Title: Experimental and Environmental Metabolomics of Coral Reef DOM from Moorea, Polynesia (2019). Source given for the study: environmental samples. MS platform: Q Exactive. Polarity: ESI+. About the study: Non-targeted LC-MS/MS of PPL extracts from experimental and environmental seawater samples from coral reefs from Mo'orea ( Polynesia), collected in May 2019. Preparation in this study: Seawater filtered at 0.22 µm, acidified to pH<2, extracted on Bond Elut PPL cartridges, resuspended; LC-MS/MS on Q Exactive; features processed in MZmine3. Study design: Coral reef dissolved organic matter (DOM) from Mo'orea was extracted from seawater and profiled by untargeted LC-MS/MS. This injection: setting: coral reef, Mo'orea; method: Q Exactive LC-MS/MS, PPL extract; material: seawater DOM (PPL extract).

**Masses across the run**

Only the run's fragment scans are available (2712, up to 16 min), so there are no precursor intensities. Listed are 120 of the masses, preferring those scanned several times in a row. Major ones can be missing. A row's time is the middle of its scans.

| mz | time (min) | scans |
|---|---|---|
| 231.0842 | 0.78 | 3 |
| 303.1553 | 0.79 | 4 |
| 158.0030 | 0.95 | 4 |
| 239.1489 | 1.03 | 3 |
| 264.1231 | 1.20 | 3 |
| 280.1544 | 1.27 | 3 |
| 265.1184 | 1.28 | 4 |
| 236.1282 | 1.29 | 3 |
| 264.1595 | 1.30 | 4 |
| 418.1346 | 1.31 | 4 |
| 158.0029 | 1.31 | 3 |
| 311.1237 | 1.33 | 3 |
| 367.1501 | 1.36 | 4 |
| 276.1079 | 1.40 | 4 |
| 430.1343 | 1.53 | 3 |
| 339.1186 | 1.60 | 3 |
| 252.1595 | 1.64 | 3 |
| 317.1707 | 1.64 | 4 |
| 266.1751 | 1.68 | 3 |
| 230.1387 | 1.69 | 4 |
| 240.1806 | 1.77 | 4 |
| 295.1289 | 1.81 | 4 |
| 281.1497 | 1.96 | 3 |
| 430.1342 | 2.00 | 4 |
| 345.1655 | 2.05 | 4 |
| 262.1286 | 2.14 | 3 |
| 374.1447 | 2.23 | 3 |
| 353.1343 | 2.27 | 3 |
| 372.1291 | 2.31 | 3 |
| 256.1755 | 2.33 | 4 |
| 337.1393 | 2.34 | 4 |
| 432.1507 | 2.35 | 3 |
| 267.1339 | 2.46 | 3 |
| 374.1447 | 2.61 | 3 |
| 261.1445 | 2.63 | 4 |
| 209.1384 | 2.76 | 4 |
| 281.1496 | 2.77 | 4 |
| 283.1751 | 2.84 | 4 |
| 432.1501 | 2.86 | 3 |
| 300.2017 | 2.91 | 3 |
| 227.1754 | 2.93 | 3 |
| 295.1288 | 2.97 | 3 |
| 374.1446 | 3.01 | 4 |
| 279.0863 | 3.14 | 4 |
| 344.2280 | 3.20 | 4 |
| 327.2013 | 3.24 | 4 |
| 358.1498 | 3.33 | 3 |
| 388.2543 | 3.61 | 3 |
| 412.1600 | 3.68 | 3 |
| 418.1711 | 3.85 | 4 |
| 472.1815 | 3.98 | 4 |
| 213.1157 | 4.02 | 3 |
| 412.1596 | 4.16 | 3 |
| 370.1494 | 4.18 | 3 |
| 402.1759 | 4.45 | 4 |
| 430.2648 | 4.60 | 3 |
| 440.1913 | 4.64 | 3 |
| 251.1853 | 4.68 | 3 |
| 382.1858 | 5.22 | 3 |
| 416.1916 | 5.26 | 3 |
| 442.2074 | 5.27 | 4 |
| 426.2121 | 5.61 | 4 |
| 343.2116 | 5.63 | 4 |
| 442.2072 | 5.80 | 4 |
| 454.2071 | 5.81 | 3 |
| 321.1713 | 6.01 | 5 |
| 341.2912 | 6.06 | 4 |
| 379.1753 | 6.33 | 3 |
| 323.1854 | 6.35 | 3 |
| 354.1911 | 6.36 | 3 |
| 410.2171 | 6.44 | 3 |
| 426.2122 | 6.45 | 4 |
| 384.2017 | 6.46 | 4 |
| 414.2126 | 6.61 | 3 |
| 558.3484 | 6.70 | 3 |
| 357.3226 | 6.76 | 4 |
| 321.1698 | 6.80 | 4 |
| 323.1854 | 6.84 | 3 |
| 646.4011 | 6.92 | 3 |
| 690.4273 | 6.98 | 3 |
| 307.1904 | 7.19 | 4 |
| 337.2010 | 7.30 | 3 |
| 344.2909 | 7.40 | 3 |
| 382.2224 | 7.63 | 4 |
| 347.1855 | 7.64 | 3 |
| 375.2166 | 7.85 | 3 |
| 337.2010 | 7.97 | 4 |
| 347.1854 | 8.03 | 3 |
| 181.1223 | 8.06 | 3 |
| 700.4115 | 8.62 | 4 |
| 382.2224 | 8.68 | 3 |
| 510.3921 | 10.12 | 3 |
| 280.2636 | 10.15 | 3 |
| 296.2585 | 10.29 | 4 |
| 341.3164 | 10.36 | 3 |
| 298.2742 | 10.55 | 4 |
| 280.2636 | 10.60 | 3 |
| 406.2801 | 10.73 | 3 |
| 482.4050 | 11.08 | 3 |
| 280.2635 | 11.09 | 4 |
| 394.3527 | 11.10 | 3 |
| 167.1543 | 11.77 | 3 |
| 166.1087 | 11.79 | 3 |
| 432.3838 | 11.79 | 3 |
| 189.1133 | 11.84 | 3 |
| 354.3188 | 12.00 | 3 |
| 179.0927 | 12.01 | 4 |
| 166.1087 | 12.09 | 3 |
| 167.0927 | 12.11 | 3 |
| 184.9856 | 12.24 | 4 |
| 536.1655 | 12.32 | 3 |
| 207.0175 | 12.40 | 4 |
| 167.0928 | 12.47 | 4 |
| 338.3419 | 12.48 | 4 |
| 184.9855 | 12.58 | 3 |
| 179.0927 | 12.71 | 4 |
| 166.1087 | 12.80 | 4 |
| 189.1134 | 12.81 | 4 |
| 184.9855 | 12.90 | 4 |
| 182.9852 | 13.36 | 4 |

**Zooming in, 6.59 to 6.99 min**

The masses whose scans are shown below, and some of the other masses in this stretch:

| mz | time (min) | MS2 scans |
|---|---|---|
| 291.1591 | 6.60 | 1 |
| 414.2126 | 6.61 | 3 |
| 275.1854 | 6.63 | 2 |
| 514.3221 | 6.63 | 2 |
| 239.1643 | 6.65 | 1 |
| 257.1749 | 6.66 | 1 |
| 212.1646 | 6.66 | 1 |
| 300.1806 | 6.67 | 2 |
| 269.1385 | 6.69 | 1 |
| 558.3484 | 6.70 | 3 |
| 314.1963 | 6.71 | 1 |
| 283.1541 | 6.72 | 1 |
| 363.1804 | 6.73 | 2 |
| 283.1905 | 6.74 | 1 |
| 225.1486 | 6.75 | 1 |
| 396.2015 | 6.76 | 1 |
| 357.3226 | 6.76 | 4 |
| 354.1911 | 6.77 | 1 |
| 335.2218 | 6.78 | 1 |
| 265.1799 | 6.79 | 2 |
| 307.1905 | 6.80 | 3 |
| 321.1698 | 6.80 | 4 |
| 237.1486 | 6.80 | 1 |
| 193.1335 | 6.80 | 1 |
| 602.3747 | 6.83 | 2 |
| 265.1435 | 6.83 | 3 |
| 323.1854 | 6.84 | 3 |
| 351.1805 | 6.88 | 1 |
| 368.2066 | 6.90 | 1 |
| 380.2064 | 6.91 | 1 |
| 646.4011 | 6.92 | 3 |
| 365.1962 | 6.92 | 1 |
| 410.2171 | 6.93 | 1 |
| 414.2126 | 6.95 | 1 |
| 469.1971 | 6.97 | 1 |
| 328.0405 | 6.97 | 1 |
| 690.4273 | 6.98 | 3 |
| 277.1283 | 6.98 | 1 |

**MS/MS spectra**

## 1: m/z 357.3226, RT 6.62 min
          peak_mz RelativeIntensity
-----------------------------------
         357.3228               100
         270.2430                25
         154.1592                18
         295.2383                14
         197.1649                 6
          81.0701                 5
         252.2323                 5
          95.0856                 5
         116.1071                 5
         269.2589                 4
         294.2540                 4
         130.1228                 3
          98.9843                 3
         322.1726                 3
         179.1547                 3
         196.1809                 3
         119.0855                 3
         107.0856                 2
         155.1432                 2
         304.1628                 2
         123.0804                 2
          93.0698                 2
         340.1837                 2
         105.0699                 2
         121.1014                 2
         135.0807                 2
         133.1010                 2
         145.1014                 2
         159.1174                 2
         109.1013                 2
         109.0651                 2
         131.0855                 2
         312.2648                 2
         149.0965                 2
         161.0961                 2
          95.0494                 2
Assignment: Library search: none. Formula candidates: C19H41N4O2+ 0.24. Low-mass fragments fit 154.1592 C10H20N+, 130.1228 C7H16NO+, 116.1071 C6H14NO+, 95.0856 C7H11+, 81.0701 C6H9+.

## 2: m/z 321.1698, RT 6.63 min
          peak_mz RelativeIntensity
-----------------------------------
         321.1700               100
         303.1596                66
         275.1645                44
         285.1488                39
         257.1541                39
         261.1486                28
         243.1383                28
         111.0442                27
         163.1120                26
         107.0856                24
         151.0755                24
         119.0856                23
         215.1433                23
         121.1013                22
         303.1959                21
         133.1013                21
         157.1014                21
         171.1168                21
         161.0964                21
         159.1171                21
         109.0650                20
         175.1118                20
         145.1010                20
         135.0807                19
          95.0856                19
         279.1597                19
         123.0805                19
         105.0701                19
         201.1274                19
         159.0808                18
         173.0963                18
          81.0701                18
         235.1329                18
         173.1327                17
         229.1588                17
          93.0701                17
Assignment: Fragment formulas: 303.1596 C18H23O4+, 285.1488 C18H21O3+, 275.1645 C17H23O3+, 257.1541 C17H21O2+. Composition C18H25O5+; not identified further.

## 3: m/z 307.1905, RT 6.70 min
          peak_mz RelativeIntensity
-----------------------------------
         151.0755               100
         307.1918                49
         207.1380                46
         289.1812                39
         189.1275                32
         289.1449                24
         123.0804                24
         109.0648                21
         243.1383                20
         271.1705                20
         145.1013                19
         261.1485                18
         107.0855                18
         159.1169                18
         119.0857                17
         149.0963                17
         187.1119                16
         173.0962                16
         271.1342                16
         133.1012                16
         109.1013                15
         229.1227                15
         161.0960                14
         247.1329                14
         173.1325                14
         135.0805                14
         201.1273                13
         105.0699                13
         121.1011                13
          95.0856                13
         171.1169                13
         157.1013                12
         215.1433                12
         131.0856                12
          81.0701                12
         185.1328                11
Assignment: Fragments: 207.1380 C13H19O2+, 151.0755 C9H11O2+. Composition C18H27O4+; not identified further.

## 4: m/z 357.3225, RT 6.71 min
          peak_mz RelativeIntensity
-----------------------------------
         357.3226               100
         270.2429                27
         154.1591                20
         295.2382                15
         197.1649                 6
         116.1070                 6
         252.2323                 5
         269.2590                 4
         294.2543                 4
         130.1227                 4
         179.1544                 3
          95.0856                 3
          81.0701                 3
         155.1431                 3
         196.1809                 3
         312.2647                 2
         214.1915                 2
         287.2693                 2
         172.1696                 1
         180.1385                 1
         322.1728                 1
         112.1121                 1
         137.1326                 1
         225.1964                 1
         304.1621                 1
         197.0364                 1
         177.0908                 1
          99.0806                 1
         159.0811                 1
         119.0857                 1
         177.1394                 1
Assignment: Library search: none. Formula candidates: C19H41N4O2+ 0.31. Low-mass fragments fit 154.1591 C10H20N+, 130.1227 C7H16NO+, 116.1070 C6H14NO+, 95.0856 C7H11+, 81.0701 C6H9+.

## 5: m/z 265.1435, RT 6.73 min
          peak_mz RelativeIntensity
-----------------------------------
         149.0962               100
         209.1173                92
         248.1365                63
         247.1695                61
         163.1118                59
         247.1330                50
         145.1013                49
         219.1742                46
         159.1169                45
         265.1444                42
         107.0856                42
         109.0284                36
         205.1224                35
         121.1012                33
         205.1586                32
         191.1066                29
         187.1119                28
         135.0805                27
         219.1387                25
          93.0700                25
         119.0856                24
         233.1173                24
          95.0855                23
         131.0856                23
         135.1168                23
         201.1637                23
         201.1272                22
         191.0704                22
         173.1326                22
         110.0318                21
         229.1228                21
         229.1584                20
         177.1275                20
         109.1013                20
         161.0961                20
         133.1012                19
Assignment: Fragment formulas: 247.1330 C15H19O3+, 209.1173 C12H17O3+, 163.1118 C11H15O+, 149.0962 C10H13O+. Composition C15H21O4+; not identified further.

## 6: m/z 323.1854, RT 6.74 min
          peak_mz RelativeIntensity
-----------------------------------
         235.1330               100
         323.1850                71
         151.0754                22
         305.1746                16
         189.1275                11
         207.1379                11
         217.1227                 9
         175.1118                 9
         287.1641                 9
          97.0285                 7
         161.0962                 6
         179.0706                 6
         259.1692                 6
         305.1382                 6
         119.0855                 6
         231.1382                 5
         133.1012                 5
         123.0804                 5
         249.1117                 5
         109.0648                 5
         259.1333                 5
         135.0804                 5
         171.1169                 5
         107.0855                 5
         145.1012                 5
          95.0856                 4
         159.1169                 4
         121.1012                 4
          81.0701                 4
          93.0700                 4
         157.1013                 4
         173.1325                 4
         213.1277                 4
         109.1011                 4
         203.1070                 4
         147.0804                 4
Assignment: Fragments: 305.1746 C18H25O4+, 235.1330 C14H19O3+, 151.0754 C9H11O2+. Composition C18H27O5+; not identified further.

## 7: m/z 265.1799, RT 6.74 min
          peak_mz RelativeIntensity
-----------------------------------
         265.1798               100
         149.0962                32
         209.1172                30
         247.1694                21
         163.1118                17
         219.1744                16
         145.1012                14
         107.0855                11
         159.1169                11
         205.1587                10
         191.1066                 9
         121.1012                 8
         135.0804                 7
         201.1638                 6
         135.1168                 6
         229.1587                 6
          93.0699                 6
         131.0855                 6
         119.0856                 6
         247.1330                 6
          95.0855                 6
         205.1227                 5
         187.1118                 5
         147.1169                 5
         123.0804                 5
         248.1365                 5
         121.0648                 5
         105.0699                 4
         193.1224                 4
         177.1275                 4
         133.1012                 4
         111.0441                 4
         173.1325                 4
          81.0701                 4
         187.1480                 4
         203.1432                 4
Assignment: Peaks explained: 247.1694 C16H23O2+, 209.1172 C12H17O3+, 163.1118 C11H15O+, 149.0962 C10H13O+. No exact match. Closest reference: Zerumbone epoxide, CC1=CCCC2(C)OC2CC(C)(C)C=CC1=O ([M+H]+ 235.1693), shifted by +30.0106 (+CH2O). (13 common, 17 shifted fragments) Formula C16H24O3, [M+H]+. The formula is firmer than the structure.

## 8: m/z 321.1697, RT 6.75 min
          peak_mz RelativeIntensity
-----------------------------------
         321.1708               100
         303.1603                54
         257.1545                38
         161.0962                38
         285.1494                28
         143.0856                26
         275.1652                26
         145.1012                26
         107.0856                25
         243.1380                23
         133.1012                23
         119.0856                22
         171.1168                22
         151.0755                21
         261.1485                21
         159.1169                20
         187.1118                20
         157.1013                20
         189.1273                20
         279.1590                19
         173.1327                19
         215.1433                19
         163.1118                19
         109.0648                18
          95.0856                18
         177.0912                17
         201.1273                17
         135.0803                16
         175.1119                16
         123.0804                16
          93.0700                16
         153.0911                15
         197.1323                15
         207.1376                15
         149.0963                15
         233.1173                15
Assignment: Peaks explained: 285.1494 C18H21O3+, 257.1545 C17H21O2+, 161.0962 C11H13O+. C18H25O5+; most likely C18H24O5 as [M+H]+. No structure assigned.

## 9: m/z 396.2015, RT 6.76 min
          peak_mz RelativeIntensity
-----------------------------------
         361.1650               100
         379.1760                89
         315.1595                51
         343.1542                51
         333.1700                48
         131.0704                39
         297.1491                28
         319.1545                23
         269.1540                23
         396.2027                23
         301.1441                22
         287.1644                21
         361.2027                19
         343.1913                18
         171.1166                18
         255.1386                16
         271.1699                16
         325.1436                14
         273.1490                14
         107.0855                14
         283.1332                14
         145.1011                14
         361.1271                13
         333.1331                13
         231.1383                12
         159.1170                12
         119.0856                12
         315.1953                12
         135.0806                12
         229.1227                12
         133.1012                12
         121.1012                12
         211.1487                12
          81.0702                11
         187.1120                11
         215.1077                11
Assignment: Fragments: 379.1760 C20H27O7+, 361.1650 C20H25O6+, 315.1595 C19H23O4+. C20H30NO7+; most likely C20H26O7 as [M+NH4]+. No structure assigned.

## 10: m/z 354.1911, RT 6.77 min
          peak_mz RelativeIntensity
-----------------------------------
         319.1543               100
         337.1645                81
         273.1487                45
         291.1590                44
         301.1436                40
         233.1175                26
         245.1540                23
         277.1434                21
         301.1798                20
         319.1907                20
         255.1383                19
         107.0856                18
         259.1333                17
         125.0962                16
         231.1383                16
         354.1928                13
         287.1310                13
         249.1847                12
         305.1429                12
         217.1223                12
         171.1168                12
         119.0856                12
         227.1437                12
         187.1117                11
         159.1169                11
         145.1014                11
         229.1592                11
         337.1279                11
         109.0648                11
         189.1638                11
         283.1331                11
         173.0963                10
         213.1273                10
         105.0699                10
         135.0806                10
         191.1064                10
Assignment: Peaks explained: 337.1645 C18H25O6+, 319.1543 C18H23O5+, 273.1487 C17H21O3+. C18H28NO6+; most likely C18H24O6 as [M+NH4]+. No structure assigned.

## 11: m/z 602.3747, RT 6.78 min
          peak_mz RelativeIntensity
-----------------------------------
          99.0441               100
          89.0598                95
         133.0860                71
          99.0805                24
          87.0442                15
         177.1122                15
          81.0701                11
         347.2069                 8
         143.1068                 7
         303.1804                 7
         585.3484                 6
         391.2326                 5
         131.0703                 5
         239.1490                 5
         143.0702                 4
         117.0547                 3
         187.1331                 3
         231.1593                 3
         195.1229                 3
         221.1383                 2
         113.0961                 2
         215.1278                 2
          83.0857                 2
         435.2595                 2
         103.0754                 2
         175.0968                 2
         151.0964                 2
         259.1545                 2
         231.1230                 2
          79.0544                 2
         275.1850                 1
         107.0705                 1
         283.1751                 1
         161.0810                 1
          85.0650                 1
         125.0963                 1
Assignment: Peaks explained: 133.0860 C6H13O3+, 99.0805 C6H11O+, 99.0441 C5H7O2+, 89.0598 C4H9O2+. C27H56NO13+; most likely C27H52O13 as [M+NH4]+. No structure assigned.

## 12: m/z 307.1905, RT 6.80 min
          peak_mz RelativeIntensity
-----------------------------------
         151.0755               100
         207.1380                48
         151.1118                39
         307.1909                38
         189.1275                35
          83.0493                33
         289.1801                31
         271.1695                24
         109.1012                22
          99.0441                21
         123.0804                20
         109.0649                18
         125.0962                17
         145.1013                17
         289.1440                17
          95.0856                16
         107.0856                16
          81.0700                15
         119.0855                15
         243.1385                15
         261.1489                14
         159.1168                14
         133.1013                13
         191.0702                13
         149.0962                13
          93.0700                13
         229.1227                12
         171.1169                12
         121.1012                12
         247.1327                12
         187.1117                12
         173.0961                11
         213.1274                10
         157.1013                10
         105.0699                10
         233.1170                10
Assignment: Peaks explained: 207.1380 C13H19O2+, 189.1275 C13H17O+, 151.1118 C10H15O+, 151.0755 C9H11O2+. Composition C18H27O4+; not identified further.

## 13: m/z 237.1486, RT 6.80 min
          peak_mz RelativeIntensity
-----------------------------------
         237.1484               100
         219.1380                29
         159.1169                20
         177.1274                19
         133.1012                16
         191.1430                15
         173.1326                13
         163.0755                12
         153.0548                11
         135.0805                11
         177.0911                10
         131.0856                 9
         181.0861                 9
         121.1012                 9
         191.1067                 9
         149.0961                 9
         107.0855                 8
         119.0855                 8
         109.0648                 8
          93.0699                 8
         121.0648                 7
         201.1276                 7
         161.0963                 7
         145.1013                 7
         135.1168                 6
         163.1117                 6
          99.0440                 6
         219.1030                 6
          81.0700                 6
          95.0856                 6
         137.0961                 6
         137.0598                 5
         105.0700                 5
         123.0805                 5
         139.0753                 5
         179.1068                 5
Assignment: Fragments: 219.1380 C14H19O2+, 159.1169 C12H15+. C14H21O3+; most likely C14H20O3 as [M+H]+. No structure assigned.

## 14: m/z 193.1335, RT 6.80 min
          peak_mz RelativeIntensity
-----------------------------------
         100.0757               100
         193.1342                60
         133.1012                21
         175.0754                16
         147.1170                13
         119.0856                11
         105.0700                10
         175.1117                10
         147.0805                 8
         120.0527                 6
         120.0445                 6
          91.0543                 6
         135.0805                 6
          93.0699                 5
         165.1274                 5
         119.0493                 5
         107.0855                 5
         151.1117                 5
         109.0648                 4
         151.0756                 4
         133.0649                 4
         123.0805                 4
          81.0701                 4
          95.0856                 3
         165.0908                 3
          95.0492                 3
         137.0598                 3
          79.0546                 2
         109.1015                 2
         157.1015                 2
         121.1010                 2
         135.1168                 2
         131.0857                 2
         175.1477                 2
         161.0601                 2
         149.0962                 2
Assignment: Peaks explained: 133.1012 C10H13+, 119.0856 C9H11+, 105.0700 C8H9+, 100.0757 C5H10NO+. C11H17N2O+; most likely C11H16N2O as [M+H]+. No structure assigned.

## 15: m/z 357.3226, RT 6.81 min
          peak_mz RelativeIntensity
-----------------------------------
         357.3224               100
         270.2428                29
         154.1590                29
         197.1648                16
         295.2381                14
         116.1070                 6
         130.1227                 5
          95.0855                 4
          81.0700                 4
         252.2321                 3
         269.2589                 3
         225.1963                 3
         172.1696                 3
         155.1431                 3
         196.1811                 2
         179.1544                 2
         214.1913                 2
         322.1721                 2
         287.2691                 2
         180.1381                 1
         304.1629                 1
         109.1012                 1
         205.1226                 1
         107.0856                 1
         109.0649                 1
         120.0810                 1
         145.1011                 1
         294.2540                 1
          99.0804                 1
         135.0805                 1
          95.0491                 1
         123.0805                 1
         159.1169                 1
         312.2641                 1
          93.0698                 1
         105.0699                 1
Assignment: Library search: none. Formula candidates: C19H41N4O2+ 0.32. Low-mass fragments fit 154.1590 C10H20N+, 130.1227 C7H16NO+, 116.1070 C6H14NO+, 95.0855 C7H11+, 81.0700 C6H9+.

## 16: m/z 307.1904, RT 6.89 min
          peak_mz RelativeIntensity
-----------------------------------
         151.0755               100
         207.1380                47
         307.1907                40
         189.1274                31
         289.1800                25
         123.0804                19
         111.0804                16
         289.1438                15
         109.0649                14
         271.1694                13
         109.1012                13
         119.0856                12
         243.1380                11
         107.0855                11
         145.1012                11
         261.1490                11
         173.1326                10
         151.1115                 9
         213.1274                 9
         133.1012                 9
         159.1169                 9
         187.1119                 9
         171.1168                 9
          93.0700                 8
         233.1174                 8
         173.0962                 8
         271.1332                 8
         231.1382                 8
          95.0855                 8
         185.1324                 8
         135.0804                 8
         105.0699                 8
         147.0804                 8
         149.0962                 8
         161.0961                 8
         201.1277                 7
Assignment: Fragments: 289.1800 C18H25O3+, 207.1380 C13H19O2+, 189.1274 C13H17O+, 151.0755 C9H11O2+. Composition C18H27O4+; not identified further.

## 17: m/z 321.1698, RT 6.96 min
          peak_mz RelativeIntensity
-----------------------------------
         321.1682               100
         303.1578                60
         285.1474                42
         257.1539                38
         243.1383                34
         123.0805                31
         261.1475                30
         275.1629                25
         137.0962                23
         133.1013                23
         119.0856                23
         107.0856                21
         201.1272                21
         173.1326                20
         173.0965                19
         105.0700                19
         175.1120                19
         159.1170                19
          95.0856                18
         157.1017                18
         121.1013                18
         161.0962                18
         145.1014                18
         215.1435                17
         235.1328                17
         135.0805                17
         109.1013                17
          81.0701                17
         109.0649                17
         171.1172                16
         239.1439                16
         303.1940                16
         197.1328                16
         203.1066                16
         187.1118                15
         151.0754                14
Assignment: Fragment formulas: 257.1539 C17H21O2+, 243.1383 C16H19O2+, 137.0962 C9H13O+, 123.0805 C8H11O+. C18H25O5+; most likely C18H24O5 as [M+H]+. No structure assigned.

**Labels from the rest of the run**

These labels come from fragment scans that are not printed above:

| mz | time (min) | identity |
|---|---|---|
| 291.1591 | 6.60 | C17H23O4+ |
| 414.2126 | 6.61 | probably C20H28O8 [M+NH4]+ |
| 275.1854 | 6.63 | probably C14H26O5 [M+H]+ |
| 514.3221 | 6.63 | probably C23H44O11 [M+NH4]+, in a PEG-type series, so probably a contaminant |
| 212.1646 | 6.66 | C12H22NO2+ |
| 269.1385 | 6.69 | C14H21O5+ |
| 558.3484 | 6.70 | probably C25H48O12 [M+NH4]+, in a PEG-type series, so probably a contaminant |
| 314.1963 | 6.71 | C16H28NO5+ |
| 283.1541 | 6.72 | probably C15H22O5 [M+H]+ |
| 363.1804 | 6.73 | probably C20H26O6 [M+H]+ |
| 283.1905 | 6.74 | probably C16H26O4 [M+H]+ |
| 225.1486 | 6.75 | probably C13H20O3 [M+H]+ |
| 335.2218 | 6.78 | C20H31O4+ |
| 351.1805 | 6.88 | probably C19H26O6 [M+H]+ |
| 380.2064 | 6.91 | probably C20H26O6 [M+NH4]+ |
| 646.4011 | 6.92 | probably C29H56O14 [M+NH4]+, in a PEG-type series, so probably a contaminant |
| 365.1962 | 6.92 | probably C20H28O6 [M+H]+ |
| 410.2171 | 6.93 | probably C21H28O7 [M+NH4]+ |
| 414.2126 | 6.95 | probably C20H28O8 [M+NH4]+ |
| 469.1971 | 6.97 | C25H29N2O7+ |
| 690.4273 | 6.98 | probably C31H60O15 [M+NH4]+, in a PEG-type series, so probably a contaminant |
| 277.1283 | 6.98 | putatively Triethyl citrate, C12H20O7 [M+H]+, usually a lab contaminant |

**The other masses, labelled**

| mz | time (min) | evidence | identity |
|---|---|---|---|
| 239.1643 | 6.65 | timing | probably [M+H-2H2O]+ of the molecule that gives 275.1854 (C14H26O5) |
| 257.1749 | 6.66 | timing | probably [M+H-H2O]+ of the molecule that gives 275.1854 (C14H26O5) |
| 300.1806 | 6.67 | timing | probably [M+NH4]+ of the molecule that gives 283.1541 (C15H22O5) |
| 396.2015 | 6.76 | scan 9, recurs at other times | probably C20H26O7 [M+NH4]+ (perhaps background, or a peak's tail) |
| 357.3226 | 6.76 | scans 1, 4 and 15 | not assigned |
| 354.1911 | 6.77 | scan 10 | probably C18H24O6 [M+NH4]+ |
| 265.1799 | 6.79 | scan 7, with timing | probably [M+H-H2O]+ of the molecule that gives 283.1905 (C16H26O4) |
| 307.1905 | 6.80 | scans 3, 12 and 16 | C18H27O4+ |
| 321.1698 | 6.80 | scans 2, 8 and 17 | probably C18H24O5 [M+H]+ |
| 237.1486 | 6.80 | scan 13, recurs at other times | probably C14H20O3 [M+H]+ (perhaps background, or a peak's tail) |
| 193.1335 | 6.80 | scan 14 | probably C11H16N2O [M+H]+ |
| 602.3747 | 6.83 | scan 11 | probably C27H52O13 [M+NH4]+, in a PEG-type series, so probably a contaminant |
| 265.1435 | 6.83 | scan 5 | C15H21O4+ |
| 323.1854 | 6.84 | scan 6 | C18H27O5+ |
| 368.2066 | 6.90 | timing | probably [M+NH4]+ of the molecule that gives 351.1805 (C19H26O6) |
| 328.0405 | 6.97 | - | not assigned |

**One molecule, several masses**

- At 6.63 min, 3 masses probably come from one molecule, C14H26O5: 275.1854 [M+H]+, 257.1749 [M+H-H2O]+ and 239.1643 [M+H-2H2O]+.
- At 6.72 min, 2 masses probably come from one molecule, C15H22O5: 283.1541 [M+H]+ and 300.1806 [M+NH4]+.
- At 6.74 min, 2 masses probably come from one molecule, C16H26O4: 283.1905 [M+H]+ and 265.1799 [M+H-H2O]+.
- At 6.88 min, 2 masses probably come from one molecule, C19H26O6: 351.1805 [M+H]+ and 368.2066 [M+NH4]+.